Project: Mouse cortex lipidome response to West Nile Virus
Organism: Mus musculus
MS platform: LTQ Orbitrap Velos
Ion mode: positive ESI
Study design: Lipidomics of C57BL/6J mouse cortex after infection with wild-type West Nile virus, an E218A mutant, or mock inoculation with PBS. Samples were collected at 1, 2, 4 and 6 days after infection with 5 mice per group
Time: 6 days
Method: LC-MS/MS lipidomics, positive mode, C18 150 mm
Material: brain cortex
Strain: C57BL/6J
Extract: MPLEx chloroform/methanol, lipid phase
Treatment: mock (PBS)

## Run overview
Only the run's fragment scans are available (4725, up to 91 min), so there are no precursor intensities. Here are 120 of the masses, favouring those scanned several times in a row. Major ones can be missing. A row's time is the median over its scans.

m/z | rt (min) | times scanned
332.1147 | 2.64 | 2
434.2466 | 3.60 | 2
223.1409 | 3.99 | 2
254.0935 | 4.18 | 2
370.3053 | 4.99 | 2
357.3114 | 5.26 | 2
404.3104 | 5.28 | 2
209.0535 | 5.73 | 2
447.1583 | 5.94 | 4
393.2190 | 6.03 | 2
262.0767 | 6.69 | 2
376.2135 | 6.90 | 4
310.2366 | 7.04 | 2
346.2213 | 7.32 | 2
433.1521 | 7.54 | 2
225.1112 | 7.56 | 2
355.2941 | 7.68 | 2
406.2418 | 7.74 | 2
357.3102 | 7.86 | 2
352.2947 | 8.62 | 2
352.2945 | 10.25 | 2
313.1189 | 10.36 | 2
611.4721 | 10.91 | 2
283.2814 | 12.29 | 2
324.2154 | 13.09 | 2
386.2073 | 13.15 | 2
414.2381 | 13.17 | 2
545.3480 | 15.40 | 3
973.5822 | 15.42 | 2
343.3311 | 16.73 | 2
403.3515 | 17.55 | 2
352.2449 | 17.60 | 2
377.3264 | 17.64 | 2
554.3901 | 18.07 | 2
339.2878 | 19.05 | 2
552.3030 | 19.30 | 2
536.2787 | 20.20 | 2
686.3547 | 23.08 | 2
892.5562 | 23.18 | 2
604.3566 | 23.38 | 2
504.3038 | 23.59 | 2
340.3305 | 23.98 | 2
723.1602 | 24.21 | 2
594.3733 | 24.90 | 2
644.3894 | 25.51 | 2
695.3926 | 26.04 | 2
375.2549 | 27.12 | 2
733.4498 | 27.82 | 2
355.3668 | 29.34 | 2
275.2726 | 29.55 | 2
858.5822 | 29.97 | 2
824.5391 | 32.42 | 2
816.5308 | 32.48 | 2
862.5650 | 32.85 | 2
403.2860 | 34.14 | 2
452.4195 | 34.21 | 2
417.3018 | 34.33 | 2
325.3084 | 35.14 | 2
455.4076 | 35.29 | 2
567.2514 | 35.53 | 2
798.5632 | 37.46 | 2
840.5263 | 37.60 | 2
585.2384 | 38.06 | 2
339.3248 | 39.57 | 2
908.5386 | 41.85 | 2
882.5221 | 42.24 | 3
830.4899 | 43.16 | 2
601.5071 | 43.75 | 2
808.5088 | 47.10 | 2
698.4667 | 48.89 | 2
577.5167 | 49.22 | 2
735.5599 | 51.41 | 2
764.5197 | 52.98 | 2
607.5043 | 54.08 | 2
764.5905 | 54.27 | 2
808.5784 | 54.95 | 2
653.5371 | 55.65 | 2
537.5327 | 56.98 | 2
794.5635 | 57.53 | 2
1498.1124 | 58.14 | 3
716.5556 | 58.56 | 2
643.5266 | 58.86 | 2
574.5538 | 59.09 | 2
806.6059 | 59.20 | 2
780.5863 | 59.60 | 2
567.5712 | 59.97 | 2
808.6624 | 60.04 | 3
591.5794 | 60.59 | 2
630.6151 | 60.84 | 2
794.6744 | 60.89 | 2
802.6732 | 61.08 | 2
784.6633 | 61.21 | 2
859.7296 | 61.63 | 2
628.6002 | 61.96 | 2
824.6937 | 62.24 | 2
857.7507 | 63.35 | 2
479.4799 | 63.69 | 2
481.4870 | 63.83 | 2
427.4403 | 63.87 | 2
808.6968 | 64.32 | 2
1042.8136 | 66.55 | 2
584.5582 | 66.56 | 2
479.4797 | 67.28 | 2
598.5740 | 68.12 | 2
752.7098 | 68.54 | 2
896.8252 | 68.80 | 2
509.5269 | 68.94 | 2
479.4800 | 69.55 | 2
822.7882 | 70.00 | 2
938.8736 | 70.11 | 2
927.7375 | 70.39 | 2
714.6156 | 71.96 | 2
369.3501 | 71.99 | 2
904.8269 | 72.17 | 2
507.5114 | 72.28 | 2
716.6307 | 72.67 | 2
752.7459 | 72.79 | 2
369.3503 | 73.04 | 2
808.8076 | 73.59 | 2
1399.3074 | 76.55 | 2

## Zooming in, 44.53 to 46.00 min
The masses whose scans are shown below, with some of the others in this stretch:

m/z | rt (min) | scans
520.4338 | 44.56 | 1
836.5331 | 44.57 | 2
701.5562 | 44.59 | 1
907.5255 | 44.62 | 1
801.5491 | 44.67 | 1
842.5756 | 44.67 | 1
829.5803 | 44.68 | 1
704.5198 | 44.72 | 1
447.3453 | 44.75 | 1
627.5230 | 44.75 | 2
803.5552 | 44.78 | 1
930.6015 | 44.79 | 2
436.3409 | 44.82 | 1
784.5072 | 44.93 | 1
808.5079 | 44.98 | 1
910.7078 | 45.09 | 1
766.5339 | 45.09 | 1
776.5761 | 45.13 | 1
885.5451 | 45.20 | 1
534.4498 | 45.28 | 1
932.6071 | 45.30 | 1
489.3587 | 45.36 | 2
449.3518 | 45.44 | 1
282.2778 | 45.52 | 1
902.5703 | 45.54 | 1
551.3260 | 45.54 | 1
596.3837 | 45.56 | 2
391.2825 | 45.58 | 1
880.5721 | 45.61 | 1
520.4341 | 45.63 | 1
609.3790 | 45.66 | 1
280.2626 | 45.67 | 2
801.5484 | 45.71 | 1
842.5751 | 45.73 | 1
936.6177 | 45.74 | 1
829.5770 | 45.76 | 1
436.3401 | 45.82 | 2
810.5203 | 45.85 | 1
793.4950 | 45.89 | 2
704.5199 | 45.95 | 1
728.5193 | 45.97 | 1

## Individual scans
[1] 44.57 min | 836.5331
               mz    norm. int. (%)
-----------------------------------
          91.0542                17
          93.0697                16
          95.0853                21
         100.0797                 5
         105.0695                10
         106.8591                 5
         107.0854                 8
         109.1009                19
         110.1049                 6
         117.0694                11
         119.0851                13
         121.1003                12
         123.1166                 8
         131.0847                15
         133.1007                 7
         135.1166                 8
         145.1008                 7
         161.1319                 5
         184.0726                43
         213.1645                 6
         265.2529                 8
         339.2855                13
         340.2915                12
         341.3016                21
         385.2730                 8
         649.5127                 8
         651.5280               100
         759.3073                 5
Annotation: Low-mass fragments fit 161.1319 C12H17+, 145.1008 C11H13+, 135.1166 C10H15+, 133.1007 C10H13+, 131.0847 C10H11+, 123.1166 C9H15+, 121.1003 C9H13+, 119.0851 C9H11+, 117.0694 C9H9+, 109.1009 C8H13+, 107.0854 C8H11+, 105.0695 C8H9+, 95.0853 C7H11+, 93.0697 C7H9+, 91.0542 C7H7+.

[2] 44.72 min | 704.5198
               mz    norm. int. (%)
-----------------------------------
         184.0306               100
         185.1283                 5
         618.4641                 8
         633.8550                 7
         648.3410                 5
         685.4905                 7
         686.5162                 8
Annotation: Tentative composition C38H75NO8P+. (p = 0.71).
Peak assignments:
- 618.4641 = C37H65NO4P+

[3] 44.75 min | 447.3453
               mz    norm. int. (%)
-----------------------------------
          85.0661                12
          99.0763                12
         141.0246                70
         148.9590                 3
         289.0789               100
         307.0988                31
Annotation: Tentative composition C28H47O4+. A better scan would help confirm this. Much of the strong signal is not assigned to this ion.

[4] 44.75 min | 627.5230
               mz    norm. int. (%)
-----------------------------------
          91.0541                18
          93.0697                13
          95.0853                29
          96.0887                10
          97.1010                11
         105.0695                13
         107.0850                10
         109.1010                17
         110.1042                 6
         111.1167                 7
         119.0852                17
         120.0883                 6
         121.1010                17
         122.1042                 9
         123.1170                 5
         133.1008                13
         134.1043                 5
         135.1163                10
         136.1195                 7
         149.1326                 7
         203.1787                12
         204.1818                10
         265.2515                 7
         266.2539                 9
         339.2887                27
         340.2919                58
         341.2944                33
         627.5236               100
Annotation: Low-mass fragments fit 149.1326 C11H17+, 135.1163 C10H15+, 133.1008 C10H13+, 123.1170 C9H15+, 121.1010 C9H13+, 119.0852 C9H11+, 111.1167 C8H15+, 109.1010 C8H13+, 107.0850 C8H11+, 105.0695 C8H9+, 97.1010 C7H13+, 95.0853 C7H11+, 93.0697 C7H9+, 91.0541 C7H7+.

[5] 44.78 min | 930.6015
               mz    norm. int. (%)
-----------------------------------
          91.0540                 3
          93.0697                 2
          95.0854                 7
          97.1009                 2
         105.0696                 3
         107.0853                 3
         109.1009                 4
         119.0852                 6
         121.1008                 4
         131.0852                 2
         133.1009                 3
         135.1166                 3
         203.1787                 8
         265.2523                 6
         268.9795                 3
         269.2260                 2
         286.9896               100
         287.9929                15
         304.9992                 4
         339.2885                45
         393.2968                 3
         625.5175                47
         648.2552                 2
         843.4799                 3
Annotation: Tentatively the lipid PI 40:5 (C49H85O13P, [M+NH4]+). (p = 0.53).
Peak assignments:
- 95.0854 = C7H11+
- 109.1009 = C8H13+
- 119.0852 = C9H11+
- 121.1008 = C9H13+
- 203.1787 = C15H23+
- 265.2523 = C18H33O+
- 339.2885 = C21H39O3+

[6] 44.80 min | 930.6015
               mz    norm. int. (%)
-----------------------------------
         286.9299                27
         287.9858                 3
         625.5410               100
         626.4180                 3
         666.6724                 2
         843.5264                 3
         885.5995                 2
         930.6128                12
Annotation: Tentative composition C49H89NO13P+. A better scan would help confirm this. (p = 0.70).
Peak assignments:
- 286.9299 = C4H2NO12P+•
- 625.5410 = C38H73O6+
- 930.6128 = C49H89NO13P+ precursor

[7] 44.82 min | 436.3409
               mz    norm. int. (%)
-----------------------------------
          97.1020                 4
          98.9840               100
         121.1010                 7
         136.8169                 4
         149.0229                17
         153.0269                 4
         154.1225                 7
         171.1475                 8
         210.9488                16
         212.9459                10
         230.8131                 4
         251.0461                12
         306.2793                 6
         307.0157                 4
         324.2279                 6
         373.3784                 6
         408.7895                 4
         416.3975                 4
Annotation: Tentative composition C26H46NO4+. A better scan would help confirm this. Much of the strong signal is not assigned to this ion.

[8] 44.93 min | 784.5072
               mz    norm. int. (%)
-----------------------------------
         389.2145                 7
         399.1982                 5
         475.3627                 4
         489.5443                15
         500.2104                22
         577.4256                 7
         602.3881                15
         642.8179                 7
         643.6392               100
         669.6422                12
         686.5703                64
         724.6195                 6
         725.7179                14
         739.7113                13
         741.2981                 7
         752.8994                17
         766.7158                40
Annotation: Tentative composition C42H75NO10P+. A better scan would help confirm this. Much of the strong signal is not assigned to this ion.

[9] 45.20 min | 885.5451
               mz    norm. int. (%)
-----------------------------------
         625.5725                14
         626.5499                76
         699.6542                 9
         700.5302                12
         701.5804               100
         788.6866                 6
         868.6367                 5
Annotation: Tentative composition C47H82O13P+. A better scan would help confirm this.

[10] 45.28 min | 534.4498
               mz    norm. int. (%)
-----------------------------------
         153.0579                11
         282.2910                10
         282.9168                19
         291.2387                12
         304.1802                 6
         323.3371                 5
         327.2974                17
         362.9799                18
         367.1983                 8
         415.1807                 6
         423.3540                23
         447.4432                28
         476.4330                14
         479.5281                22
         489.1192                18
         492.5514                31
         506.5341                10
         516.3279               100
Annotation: Tentative composition C33H60NO4+. A better scan would help confirm this.

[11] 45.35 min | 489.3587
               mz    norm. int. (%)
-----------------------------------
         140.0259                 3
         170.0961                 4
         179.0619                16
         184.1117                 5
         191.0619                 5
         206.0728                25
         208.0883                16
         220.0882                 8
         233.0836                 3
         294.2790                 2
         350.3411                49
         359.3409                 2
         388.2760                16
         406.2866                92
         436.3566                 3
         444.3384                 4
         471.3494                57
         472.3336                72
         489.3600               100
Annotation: Precursor loses NH3 to 472.3336, H2O to 471.3494. Tentative formulas, best first: C30H50ClN2O+, score 0.27.

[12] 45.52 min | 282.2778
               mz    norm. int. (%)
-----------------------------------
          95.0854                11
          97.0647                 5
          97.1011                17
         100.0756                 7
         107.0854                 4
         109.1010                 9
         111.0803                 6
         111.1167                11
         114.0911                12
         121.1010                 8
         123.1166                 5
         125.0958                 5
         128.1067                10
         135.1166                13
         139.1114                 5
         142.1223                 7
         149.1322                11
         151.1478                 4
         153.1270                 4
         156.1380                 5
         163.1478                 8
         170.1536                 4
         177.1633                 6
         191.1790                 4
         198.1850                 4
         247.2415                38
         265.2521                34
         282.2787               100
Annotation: Tentatively the lipid FA 18:1 amide (C18H35NO, [M+H]+). (p = 0.50).
Peak assignments:
- 95.0854 = C7H11+
- 97.0647 = C6H9O+
- 97.1011 = C7H13+
- 100.0756 = C5H10NO+
- 107.0854 = C8H11+
- 109.1010 = C8H13+
- 111.0803 = C7H11O+
- 111.1167 = C8H15+
- 114.0911 = C6H12NO+
- 121.1010 = C9H13+
- 123.1166 = C9H15+
- 125.0958 = C8H13O+
- 128.1067 = C7H14NO+
- 135.1166 = C10H15+
- 139.1114 = C9H15O+
- 142.1223 = C8H16NO+
- 149.1322 = C11H17+
- 151.1478 = C11H19+
- 153.1270 = C10H17O+
- 156.1380 = C9H18NO+
- 170.1536 = C10H20NO+
- 198.1850 = C12H24NO+
- 247.2415 = C18H31+
- 265.2521 = C18H33O+
- 282.2787 = C18H36NO+ precursor

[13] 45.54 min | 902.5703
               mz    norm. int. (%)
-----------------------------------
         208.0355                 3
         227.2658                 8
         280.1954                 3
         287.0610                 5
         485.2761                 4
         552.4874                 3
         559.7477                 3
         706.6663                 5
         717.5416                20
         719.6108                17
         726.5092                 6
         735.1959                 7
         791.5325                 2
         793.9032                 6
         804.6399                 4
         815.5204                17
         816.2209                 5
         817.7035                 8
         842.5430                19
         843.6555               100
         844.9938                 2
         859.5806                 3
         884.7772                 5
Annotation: Tentative composition C47H85NO13P+. A better scan would help confirm this. Much of the strong signal is not assigned to this ion.

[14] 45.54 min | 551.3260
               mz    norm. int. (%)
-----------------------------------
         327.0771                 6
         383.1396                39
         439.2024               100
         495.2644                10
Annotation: [M+H]+ of C34H47O4P; best candidate, uncertain: bis(2,4-ditert-butylphenyl) phenyl phosphate, CC(C)(C)c1ccc(OP(=O)(Oc2ccccc2)Oc2ccc(C(C)(C)C)cc2C(C)(C)C)c(C(C)(C)C)c1. (p = 0.55). Class: Organic phosphoric acids and derivatives.
Peak assignments:
- 327.0771 = C18H16O4P+
- 383.1396 = C22H24O4P+
- 439.2024 = C26H32O4P+
- 495.2644 = C30H40O4P+
Possible structures for C34H47O4P [M+H]+ (probability):
- 0.55 bis(2,4-ditert-butylphenyl) phenyl phosphate, CC(C)(C)c1ccc(OP(=O)(Oc2ccccc2)Oc2ccc(C(C)(C)C)cc2C(C)(C)C)c(C(C)(C)C)c1
- 0.45 none of these

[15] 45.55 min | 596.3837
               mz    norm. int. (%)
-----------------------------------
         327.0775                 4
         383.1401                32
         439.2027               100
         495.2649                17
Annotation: Tentative formulas, best first: C36H55NO4P+, score 0.21.

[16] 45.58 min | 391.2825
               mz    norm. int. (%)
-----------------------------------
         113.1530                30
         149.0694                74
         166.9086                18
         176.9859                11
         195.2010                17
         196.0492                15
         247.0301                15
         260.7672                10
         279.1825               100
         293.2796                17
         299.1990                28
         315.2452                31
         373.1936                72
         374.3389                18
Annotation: Tentative composition C24H39O4+. A better scan would help confirm this.

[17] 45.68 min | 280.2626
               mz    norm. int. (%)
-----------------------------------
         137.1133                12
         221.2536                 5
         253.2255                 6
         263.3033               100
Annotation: Tentative composition C18H34NO+. Much of the strong signal is not assigned to this ion.

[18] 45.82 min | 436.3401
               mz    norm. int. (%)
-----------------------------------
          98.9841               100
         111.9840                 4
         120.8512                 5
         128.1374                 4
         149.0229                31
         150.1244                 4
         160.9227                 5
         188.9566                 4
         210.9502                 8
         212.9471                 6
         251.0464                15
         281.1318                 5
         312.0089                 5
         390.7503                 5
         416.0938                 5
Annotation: Tentative composition C26H46NO4+.

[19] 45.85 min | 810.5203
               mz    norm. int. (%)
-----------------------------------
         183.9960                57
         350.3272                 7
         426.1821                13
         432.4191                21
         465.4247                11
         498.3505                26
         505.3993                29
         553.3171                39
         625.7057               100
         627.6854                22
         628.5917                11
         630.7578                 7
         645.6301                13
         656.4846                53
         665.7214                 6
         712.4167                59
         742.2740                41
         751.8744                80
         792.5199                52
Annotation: Tentative composition C44H77NO10P+. A better scan would help confirm this.

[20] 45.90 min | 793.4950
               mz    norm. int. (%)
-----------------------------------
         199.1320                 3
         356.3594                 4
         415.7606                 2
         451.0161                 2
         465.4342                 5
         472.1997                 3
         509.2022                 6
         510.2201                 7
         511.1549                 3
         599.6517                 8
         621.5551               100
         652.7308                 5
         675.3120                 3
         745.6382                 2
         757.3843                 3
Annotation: C42H75NaO10P+; most likely C42H75O10P as [M+Na]+. No structure assigned. (p = 0.90) Class: Glycerophospholipids. A better scan would help confirm this.

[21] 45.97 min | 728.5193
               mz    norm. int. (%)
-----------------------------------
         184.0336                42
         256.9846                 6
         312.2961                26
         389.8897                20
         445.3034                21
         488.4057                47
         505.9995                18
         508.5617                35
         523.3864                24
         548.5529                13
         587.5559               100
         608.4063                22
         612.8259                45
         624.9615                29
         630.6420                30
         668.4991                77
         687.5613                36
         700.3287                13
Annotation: Tentative composition C40H75NO8P+. A better scan would help confirm this.

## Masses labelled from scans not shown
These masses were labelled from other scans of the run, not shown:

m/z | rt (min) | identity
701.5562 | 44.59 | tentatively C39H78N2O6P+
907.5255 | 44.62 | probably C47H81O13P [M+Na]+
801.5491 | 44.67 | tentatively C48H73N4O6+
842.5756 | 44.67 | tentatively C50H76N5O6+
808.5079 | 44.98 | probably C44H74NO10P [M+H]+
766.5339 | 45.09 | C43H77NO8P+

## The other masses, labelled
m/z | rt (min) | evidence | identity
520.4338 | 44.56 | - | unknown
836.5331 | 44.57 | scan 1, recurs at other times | unknown (perhaps background, or a peak's tail)
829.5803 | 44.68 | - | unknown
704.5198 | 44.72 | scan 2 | tentatively C38H75NO8P+
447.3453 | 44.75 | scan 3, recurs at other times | tentatively C28H47O4+ (the spectrum may be mixed) (perhaps background, or a peak's tail)
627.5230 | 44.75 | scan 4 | unknown
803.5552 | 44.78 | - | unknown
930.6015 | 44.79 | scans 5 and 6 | tentatively PI 40:5, C49H85O13P [M+NH4]+
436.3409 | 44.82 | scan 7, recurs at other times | tentatively C26H46NO4+ (the spectrum may be mixed) (perhaps background, or a peak's tail)
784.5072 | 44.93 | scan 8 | tentatively C42H75NO10P+ (the spectrum may be mixed)
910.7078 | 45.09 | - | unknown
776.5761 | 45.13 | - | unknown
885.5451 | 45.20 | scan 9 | tentatively C47H82O13P+
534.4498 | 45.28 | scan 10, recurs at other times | tentatively C33H60NO4+ (perhaps background, or a peak's tail)
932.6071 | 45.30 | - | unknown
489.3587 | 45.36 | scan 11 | unknown
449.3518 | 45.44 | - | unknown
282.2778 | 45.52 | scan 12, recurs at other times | tentatively FA 18:1 amide, C18H35NO [M+H]+, usually a lab contaminant (perhaps background, or a peak's tail)
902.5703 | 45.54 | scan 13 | tentatively C47H85NO13P+ (the spectrum may be mixed)
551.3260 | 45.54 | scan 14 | tentatively bis(2,4-ditert-butylphenyl) phenyl phosphate, C34H47O4P [M+H]+, usually a lab contaminant
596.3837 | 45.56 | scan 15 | unknown
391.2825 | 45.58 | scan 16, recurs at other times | tentatively C24H39O4+ (perhaps background, or a peak's tail)
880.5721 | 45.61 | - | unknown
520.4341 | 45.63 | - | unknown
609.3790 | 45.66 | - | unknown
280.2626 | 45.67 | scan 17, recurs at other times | tentatively C18H34NO+ (the spectrum may be mixed) (perhaps background, or a peak's tail)
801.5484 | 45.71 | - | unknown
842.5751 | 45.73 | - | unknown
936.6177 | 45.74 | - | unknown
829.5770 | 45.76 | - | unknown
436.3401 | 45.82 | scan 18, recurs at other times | tentatively C26H46NO4+ (perhaps background, or a peak's tail)
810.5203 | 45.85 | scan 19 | tentatively C44H77NO10P+
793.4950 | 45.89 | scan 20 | probably C42H75O10P [M+Na]+
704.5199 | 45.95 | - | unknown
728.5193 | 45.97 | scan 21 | tentatively C40H75NO8P+